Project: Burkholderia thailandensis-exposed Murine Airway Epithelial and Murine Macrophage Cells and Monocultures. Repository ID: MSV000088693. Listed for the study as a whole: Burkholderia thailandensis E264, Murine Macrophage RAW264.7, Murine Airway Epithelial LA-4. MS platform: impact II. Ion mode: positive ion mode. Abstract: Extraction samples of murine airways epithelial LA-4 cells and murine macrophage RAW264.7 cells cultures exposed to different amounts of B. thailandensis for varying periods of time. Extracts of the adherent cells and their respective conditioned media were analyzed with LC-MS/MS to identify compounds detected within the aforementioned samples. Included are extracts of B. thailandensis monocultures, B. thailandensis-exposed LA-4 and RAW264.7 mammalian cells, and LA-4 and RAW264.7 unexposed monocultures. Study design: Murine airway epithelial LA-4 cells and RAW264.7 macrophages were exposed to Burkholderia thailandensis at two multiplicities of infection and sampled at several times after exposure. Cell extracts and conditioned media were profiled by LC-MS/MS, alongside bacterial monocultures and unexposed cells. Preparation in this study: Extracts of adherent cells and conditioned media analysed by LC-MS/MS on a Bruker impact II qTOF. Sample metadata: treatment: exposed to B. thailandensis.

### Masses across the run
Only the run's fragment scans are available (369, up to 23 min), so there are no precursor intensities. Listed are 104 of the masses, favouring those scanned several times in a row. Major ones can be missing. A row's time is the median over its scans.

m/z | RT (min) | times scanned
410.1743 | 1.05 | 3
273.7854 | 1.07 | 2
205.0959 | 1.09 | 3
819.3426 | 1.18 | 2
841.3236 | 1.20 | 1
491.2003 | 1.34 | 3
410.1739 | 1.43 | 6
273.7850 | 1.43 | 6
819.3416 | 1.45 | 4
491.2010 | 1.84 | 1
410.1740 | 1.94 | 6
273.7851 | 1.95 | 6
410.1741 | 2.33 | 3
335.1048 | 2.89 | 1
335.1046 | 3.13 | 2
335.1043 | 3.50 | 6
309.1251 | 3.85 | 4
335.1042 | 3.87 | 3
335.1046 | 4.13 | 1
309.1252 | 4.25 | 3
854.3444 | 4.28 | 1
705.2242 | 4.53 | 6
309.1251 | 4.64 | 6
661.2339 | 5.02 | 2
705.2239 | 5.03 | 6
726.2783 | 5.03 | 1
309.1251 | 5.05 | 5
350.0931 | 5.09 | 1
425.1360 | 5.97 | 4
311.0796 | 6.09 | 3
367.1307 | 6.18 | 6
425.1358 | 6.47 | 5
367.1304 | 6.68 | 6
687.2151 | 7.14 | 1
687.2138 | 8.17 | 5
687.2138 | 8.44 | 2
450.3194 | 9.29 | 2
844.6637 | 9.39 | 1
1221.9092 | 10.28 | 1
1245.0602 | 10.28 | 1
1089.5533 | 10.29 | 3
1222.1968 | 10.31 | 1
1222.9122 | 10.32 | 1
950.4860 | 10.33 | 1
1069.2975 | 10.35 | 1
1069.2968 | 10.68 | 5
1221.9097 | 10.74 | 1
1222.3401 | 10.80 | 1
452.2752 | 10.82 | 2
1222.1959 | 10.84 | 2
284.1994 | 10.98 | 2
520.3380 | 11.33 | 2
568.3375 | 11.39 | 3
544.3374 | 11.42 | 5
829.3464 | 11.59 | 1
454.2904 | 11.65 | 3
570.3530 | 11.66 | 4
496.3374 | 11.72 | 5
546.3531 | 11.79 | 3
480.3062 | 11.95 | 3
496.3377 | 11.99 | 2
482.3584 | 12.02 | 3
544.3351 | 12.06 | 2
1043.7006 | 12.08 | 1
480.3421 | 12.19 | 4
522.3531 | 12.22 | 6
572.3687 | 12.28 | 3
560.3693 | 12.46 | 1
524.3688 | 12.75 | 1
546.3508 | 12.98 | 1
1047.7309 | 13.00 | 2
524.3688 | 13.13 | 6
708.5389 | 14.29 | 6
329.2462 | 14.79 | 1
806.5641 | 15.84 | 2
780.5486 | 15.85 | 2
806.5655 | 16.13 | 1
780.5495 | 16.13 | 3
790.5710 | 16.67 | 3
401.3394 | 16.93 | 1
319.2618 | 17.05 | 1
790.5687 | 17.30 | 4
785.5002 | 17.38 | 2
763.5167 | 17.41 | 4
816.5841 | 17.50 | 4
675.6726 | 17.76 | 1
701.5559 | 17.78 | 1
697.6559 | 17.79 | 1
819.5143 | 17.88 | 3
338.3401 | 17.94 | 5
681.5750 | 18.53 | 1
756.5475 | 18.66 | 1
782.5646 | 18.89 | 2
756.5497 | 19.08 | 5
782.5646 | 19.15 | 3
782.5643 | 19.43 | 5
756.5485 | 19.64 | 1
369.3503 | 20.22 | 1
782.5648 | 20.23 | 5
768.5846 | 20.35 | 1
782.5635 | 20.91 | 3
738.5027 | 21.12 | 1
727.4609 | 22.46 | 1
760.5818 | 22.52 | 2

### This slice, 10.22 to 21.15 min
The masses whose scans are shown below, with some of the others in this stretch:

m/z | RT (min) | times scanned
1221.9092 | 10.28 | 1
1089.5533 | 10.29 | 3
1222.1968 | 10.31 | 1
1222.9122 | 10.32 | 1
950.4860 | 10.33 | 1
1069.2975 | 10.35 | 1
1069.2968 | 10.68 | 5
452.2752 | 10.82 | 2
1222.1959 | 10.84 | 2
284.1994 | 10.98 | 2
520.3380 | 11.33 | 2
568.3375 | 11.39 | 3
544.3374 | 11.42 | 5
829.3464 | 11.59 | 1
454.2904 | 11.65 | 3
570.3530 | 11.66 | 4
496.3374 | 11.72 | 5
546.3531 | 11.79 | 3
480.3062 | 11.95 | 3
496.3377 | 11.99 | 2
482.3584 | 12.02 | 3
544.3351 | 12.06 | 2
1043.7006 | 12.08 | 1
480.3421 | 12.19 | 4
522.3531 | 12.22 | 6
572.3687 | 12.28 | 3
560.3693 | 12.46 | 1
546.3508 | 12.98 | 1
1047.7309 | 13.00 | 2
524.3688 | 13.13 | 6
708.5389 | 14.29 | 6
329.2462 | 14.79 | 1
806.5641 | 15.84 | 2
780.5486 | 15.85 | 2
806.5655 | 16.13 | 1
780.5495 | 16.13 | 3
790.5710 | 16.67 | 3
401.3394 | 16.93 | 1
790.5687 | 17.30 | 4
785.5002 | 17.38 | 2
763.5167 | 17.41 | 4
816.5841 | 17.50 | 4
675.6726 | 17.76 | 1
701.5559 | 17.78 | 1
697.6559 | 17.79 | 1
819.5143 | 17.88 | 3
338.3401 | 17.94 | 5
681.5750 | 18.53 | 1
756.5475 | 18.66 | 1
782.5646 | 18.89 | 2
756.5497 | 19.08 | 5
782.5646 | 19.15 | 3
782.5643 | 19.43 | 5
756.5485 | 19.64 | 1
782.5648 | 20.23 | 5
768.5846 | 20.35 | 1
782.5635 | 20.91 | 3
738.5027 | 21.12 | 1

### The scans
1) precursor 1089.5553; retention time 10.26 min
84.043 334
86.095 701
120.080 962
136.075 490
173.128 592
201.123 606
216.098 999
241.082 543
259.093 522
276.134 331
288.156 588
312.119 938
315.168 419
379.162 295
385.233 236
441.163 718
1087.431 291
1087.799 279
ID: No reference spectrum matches. No confident formula. By mass alone: 173.128 C8H17N2O2+, 136.075 C8H10NO+, 120.080 C8H10N+. Commonly read as 136.075 (tyrosine immonium), 120.080 (phenylalanine immonium), though other structures fit.

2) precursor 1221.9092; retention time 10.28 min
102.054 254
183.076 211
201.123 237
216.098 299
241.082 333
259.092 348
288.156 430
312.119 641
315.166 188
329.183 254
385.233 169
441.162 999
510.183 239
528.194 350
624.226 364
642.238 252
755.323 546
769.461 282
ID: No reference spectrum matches. No confident formula. By mass alone: 102.054 C4H8NO2+.

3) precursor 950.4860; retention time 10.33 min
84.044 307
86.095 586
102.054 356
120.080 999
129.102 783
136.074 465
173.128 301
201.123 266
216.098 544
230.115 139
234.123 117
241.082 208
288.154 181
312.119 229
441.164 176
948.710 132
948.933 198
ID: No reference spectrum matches. No confident formula. By mass alone: 173.128 C8H17N2O2+, 136.074 C8H10NO+, 129.102 C6H13N2O+, 120.080 C8H10N+, 102.054 C4H8NO2+, 86.095 C5H12N+, 84.044 C4H6NO+. Commonly read as 136.074 (tyrosine immonium), 120.080 (phenylalanine immonium), 86.095 (leucine or isoleucine immonium), though other structures fit.

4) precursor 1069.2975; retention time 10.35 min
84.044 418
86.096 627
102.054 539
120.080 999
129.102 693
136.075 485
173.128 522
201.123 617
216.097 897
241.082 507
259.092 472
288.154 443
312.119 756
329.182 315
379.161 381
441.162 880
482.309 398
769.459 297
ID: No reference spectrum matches. No confident formula. By mass alone: 173.128 C8H17N2O2+, 136.075 C8H10NO+, 129.102 C6H13N2O+, 120.080 C8H10N+, 102.054 C4H8NO2+, 86.096 C5H12N+, 84.044 C4H6NO+. Commonly read as 136.075 (tyrosine immonium), 120.080 (phenylalanine immonium), 86.096 (leucine or isoleucine immonium), though other structures fit.

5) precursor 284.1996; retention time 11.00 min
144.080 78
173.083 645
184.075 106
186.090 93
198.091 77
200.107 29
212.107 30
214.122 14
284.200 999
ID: Tentatively 3-methyl-2-[(E)-non-2-enyl]-1H-quinolin-4-one, CCCCCCC=CCc1[nH]c2ccccc2c(=O)c1C (C19H25NO, [M+H]+).
Peaks: 144.080 = C10H10N+; 173.083 = C11H11NO+•; 186.090 = C12H12NO+; 198.091 = C13H12NO+; 200.107 = C13H14NO+; 212.107 = C14H14NO+; 284.200 = C19H26NO+ precursor
Ranked candidates for C19H25NO [M+H]+: 3-methyl-2-[(E)-non-2-enyl]-1H-quinolin-4-one, CCCCCCC=CCc1[nH]c2ccccc2c(=O)c1C 61%; 2-methyl-3-[(Z)-non-2-enyl]-1H-quinolin-4-one, CCCCCCC=CCc1c(C)[nH]c2ccccc2c1=O 6%; none of these 33%

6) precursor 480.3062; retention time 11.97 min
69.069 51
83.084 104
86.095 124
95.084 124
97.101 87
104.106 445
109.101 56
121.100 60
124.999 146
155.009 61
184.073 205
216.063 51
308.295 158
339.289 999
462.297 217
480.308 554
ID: Composition C23H47NO7P+; not identified further.

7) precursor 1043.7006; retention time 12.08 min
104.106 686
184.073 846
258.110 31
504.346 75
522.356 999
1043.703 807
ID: Composition C52H105N2O14P2+; not identified further.
Peaks: 104.106 = C5H14NO+; 1043.703 = C52H105N2O14P2+ precursor

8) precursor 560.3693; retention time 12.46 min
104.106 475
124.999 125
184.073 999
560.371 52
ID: Likely the lipid LPC 21:3 or its isomer PC O-21:3 (C29H54NO7P, [M+H]+).
Peaks: 104.106 = C5H14NO+; 124.999 = C2H6O4P+; 560.371 = C29H55NO7P+ precursor

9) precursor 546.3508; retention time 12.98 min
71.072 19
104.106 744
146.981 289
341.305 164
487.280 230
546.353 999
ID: A weak lead: LPC 18:0, C26H54NO7P, [M+Na]+.
Peaks: 104.106 = C5H14NO+; 146.981 = C2H5NaO4P+; 341.305 = C24H39N+•; 546.353 = C26H54NNaO7P+ precursor

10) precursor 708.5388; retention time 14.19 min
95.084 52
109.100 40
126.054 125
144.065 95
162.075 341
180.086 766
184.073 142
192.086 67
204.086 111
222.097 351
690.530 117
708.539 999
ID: Tentatively Bacteriohopanetetrol carbapseudopentose ether, CC(CCC(O)C(O)C(O)COC1C(N)C(O)C(O)C1(O)CO)C1CCC2(C)C1CCC1(C)C2CCC2C3(C)CCCC(C)(C)C3CCC21C (C41H73NO8, [M+H]+). Likely class: Prenol lipids.
Peaks: 95.084 = C7H11+; 109.100 = C8H13+; 126.054 = C6H8NO2+; 144.065 = C6H10NO3+; 162.075 = C6H12NO4+; 180.086 = C6H14NO5+; 192.086 = C7H14NO5+; 708.539 = C41H74NO8+ precursor
Ranked candidates for C41H73NO8 [M+H]+: Bacteriohopanetetrol carbapseudopentose ether, CC(CCC(O)C(O)C(O)COC1C(N)C(O)C(O)C1(O)CO)C1CCC2(C)C1CCC1(C)C2CCC2C3(C)CCCC(C)(C)C3CCC21C 65%; Bacteriohopanetetrol glucosamine, CC(CCC(O)C(O)C(O)COC1OC(CO)C(O)C(O)C1N)C1CCC2(C)C1CCC1(C)C2CCC2C3(C)CCCC(C)(C)C3CCC21C 4%; none of these 31%

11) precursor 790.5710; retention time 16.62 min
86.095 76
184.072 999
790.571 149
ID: A weak lead: PC 38:5, C46H82NO8P, [M+H-H2O]+. Another ion of the same compound would help confirm this.
Peaks: 86.095 = C5H12N+; 790.571 = C46H81NO7P+ precursor

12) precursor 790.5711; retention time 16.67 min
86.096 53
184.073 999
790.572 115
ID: Tentative composition C46H81NO7P+. Another ion of the same compound would help confirm this.
Peaks: 86.096 = C5H12N+; 790.572 = C46H81NO7P+ precursor

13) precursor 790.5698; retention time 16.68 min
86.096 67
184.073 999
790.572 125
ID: A weak lead: PC 38:5, C46H82NO8P, [M+H-H2O]+. Another ion of the same compound would help confirm this.
Peaks: 86.096 = C5H12N+; 790.572 = C46H81NO7P+ precursor

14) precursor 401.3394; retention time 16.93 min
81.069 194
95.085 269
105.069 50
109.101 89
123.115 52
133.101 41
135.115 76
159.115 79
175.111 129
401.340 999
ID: Tentatively 7-Oxocholesterol, CC(C)CCCC(C)C1CCC2C3C(=O)C=C4CC(O)CCC4(C)C3CCC12C (C27H44O2, [M+H]+).
Peaks: 81.069 = C6H9+; 95.085 = C7H11+; 105.069 = C8H9+; 109.101 = C8H13+; 123.115 = C9H15+; 135.115 = C10H15+; 175.111 = C12H15O+; 401.340 = C27H45O2+ precursor
Ranked candidates for C27H44O2 [M+H]+: 7-Oxocholesterol, CC(C)CCCC(C)C1CCC2C3C(=O)C=C4CC(O)CCC4(C)C3CCC12C 61%; none of these 39%

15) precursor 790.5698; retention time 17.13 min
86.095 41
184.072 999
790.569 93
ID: Tentative composition C46H81NO7P+. This scan alone may not settle the call.
Peaks: 86.095 = C5H12N+; 790.569 = C46H81NO7P+ precursor

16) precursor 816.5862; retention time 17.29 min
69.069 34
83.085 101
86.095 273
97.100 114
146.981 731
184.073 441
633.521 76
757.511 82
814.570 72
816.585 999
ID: Tentative composition C46H84NNaO7P+.
Peaks: 69.069 = C5H9+; 83.085 = C6H11+; 86.095 = C5H12N+; 97.100 = C7H13+; 146.981 = C2H5NaO4P+; 633.521 = C43H69O3+; 757.511 = C43H75NaO7P+; 816.585 = C46H84NNaO7P+ precursor

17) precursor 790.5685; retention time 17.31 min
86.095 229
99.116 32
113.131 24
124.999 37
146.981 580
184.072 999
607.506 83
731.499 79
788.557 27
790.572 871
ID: Tentative composition C44H82NNaO7P+.
Peaks: 86.095 = C5H12N+; 146.981 = C2H5NaO4P+; 607.506 = C41H67O3+; 790.572 = C44H82NNaO7P+ precursor

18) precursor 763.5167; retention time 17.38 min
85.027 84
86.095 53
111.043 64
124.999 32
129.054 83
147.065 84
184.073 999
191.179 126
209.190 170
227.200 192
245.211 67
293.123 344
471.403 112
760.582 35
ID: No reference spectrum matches. No confident formula. By mass alone: 147.065 C6H11O4+, 129.054 C6H9O3+, 111.043 C6H7O2+.

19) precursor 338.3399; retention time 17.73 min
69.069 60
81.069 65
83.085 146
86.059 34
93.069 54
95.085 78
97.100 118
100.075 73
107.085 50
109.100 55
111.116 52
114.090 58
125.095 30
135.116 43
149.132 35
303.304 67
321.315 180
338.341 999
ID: Composition C22H44NO+; not identified further.
Peaks: 69.069 = C5H9+; 81.069 = C6H9+; 83.085 = C6H11+; 86.059 = C4H8NO+; 93.069 = C7H9+; 95.085 = C7H11+; 97.100 = C7H13+; 100.075 = C5H10NO+; 107.085 = C8H11+; 109.100 = C8H13+; 111.116 = C8H15+; 114.090 = C6H12NO+; 125.095 = C8H13O+; 135.116 = C10H15+; 149.132 = C11H17+; 303.304 = C22H39+; 338.341 = C22H44NO+ precursor

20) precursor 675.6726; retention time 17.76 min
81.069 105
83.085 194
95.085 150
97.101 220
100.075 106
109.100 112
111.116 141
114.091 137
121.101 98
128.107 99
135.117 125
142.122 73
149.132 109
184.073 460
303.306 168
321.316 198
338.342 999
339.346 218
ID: Possibly a dimer of the ion at 338.342. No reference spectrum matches. No confident formula. By mass alone: 142.122 C8H16NO+, 128.107 C7H14NO+, 121.101 C9H13+, 114.091 C6H12NO+, 111.116 C8H15+, 109.100 C8H13+, 100.075 C5H10NO+, 97.101 C7H13+, 95.085 C7H11+, 83.085 C6H11+, 81.069 C6H9+.

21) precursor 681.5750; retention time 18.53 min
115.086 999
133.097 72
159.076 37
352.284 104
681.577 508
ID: [M+H]+ of C40H76N2O6; a weak lead is CCCCCCCCCCCCCC(CC(=O)NC(CCCN)C(=O)O)OC(=O)CC(O)CCCCCCCC1CC1CCCCCC or something close to it.
Peaks: 115.086 = C5H11N2O+; 133.097 = C5H13N2O2+; 352.284 = C24H36N2+•; 681.577 = C40H77N2O6+ precursor

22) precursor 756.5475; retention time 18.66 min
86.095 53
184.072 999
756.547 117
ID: Likely formula C42H78NO8P ([M+H]+, ion C42H79NO8P+).
Peaks: 86.095 = C5H12N+; 756.547 = C42H79NO8P+ precursor

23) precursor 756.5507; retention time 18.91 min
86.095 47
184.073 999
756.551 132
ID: Likely formula C42H78NO8P ([M+H]+, ion C42H79NO8P+). Likely class: Glycerophospholipids.
Peaks: 86.095 = C5H12N+; 756.551 = C42H79NO8P+ precursor

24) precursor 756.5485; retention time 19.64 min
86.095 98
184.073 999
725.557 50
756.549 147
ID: Likely formula C42H78NO8P ([M+H]+, ion C42H79NO8P+).
Peaks: 86.095 = C5H12N+; 756.549 = C42H79NO8P+ precursor

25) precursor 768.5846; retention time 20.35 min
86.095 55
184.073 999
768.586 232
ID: Likely formula C44H82NO7P ([M+H]+, ion C44H83NO7P+).
Peaks: 86.095 = C5H12N+; 768.586 = C44H83NO7P+ precursor

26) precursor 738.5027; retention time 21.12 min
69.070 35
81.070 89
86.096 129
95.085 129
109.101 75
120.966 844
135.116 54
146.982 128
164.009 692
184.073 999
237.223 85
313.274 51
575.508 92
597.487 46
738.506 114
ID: Tentative composition C39H74NNaO8P+. This scan alone may not settle the call.

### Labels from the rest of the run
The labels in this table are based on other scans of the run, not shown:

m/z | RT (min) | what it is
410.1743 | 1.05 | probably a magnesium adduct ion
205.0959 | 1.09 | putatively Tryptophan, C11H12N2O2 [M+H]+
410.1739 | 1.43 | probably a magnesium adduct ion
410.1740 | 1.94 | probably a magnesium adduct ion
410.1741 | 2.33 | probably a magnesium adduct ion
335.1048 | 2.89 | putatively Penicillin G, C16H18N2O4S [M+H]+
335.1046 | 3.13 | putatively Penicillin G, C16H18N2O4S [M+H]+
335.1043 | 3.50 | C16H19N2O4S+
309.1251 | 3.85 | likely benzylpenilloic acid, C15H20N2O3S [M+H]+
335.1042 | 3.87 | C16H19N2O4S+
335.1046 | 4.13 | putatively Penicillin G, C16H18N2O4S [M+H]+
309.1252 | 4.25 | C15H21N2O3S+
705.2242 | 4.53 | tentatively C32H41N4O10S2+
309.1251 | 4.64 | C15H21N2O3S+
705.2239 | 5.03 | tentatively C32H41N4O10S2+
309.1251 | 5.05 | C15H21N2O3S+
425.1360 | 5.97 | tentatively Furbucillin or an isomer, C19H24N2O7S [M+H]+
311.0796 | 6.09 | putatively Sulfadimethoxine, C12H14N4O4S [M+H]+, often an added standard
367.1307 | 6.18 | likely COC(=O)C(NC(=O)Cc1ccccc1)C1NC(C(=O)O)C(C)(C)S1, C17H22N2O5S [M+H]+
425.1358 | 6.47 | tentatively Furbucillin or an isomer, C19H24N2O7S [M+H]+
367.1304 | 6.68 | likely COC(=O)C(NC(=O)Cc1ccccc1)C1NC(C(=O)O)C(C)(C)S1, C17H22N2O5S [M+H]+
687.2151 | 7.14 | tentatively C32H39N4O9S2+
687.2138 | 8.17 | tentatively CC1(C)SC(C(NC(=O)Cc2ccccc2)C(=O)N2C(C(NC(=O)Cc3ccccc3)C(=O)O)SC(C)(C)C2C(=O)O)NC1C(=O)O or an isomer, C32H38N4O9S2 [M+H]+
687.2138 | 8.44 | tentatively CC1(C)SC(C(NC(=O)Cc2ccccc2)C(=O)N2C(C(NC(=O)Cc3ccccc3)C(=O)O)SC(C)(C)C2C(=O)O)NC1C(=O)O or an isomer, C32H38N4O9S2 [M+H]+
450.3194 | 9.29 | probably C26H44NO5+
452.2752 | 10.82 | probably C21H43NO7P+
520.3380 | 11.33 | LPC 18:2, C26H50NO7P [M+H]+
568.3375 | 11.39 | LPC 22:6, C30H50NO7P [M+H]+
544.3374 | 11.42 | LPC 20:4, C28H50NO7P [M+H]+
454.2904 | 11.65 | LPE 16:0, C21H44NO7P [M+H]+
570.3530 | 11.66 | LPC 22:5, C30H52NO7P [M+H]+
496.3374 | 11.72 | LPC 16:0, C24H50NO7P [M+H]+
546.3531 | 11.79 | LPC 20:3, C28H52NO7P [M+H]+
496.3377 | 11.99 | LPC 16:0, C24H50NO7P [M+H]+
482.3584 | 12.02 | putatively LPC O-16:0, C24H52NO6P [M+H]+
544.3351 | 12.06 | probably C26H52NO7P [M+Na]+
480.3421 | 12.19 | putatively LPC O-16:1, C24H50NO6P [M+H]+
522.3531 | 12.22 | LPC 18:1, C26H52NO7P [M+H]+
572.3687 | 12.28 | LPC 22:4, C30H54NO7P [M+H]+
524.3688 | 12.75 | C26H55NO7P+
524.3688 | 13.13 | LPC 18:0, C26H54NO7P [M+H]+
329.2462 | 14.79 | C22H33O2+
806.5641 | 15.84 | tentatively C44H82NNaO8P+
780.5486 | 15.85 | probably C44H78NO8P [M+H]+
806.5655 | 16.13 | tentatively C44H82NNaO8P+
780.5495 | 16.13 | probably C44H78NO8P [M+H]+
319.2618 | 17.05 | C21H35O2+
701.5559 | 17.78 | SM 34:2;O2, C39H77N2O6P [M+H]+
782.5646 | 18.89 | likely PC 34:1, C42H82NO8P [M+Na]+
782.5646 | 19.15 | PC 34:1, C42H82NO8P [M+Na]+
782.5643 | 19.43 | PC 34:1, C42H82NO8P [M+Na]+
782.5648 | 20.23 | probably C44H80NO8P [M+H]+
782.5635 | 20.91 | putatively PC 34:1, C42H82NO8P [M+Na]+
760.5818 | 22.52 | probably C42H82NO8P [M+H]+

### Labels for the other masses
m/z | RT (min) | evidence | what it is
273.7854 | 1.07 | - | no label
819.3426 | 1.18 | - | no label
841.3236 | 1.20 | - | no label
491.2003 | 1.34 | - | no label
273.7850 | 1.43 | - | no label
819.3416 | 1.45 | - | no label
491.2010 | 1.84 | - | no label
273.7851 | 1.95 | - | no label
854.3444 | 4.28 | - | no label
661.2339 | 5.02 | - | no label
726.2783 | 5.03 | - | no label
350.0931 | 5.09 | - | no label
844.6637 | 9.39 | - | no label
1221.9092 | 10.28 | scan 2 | no label
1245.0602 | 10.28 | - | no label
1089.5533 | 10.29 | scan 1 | no label
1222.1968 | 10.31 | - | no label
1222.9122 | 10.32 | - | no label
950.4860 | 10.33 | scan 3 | no label
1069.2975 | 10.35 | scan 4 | no label
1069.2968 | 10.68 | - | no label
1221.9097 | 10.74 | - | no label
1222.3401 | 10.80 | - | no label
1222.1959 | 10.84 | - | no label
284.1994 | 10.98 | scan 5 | tentatively 3-methyl-2-[(E)-non-2-enyl]-1H-quinolin-4-one, C19H25NO [M+H]+
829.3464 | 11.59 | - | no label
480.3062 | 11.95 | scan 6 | probably C23H47NO7P+
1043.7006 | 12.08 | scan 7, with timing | probably [2M+H]+ of the molecule that gives 544.3351 (C26H52NO7P)
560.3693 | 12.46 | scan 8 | likely LPC 21:3 or its isomer PC O-21:3, C29H54NO7P [M+H]+
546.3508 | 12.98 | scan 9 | tentatively LPC 18:0, C26H54NO7P [M+Na]+
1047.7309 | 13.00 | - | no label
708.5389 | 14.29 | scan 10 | tentatively Bacteriohopanetetrol carbapseudopentose ether, C41H73NO8 [M+H]+
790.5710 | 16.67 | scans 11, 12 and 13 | tentatively PC 38:5, C46H82NO8P [M+H-H2O]+
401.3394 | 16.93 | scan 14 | tentatively 7-Oxocholesterol, C27H44O2 [M+H]+
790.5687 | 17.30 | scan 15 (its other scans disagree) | tentatively C46H81NO7P+
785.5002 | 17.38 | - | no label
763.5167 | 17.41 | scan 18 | no label
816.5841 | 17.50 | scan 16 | tentatively C46H84NNaO7P+
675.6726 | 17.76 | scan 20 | no label
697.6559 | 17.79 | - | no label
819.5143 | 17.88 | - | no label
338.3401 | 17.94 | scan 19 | C22H44NO+
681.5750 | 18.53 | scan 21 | tentatively CCCCCCCCCCCCCC(CC(=O)NC(CCCN)C(=O)O)OC(=O)CC(O)CCCCCCCC1CC1CCCCCC or an isomer, C40H76N2O6 [M+H]+
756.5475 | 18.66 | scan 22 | probably C42H78NO8P [M+H]+
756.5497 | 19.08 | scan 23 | probably C42H78NO8P [M+H]+
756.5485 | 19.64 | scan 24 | probably C42H78NO8P [M+H]+
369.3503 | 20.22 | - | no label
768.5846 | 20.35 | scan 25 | probably C44H82NO7P [M+H]+
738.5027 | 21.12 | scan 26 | tentatively C39H74NNaO8P+
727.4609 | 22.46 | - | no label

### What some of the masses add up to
- At 12.06 min, 2 masses probably come from one molecule, C26H52NO7P: 544.3351 [M+Na]+ and 1043.7006 [2M+H]+.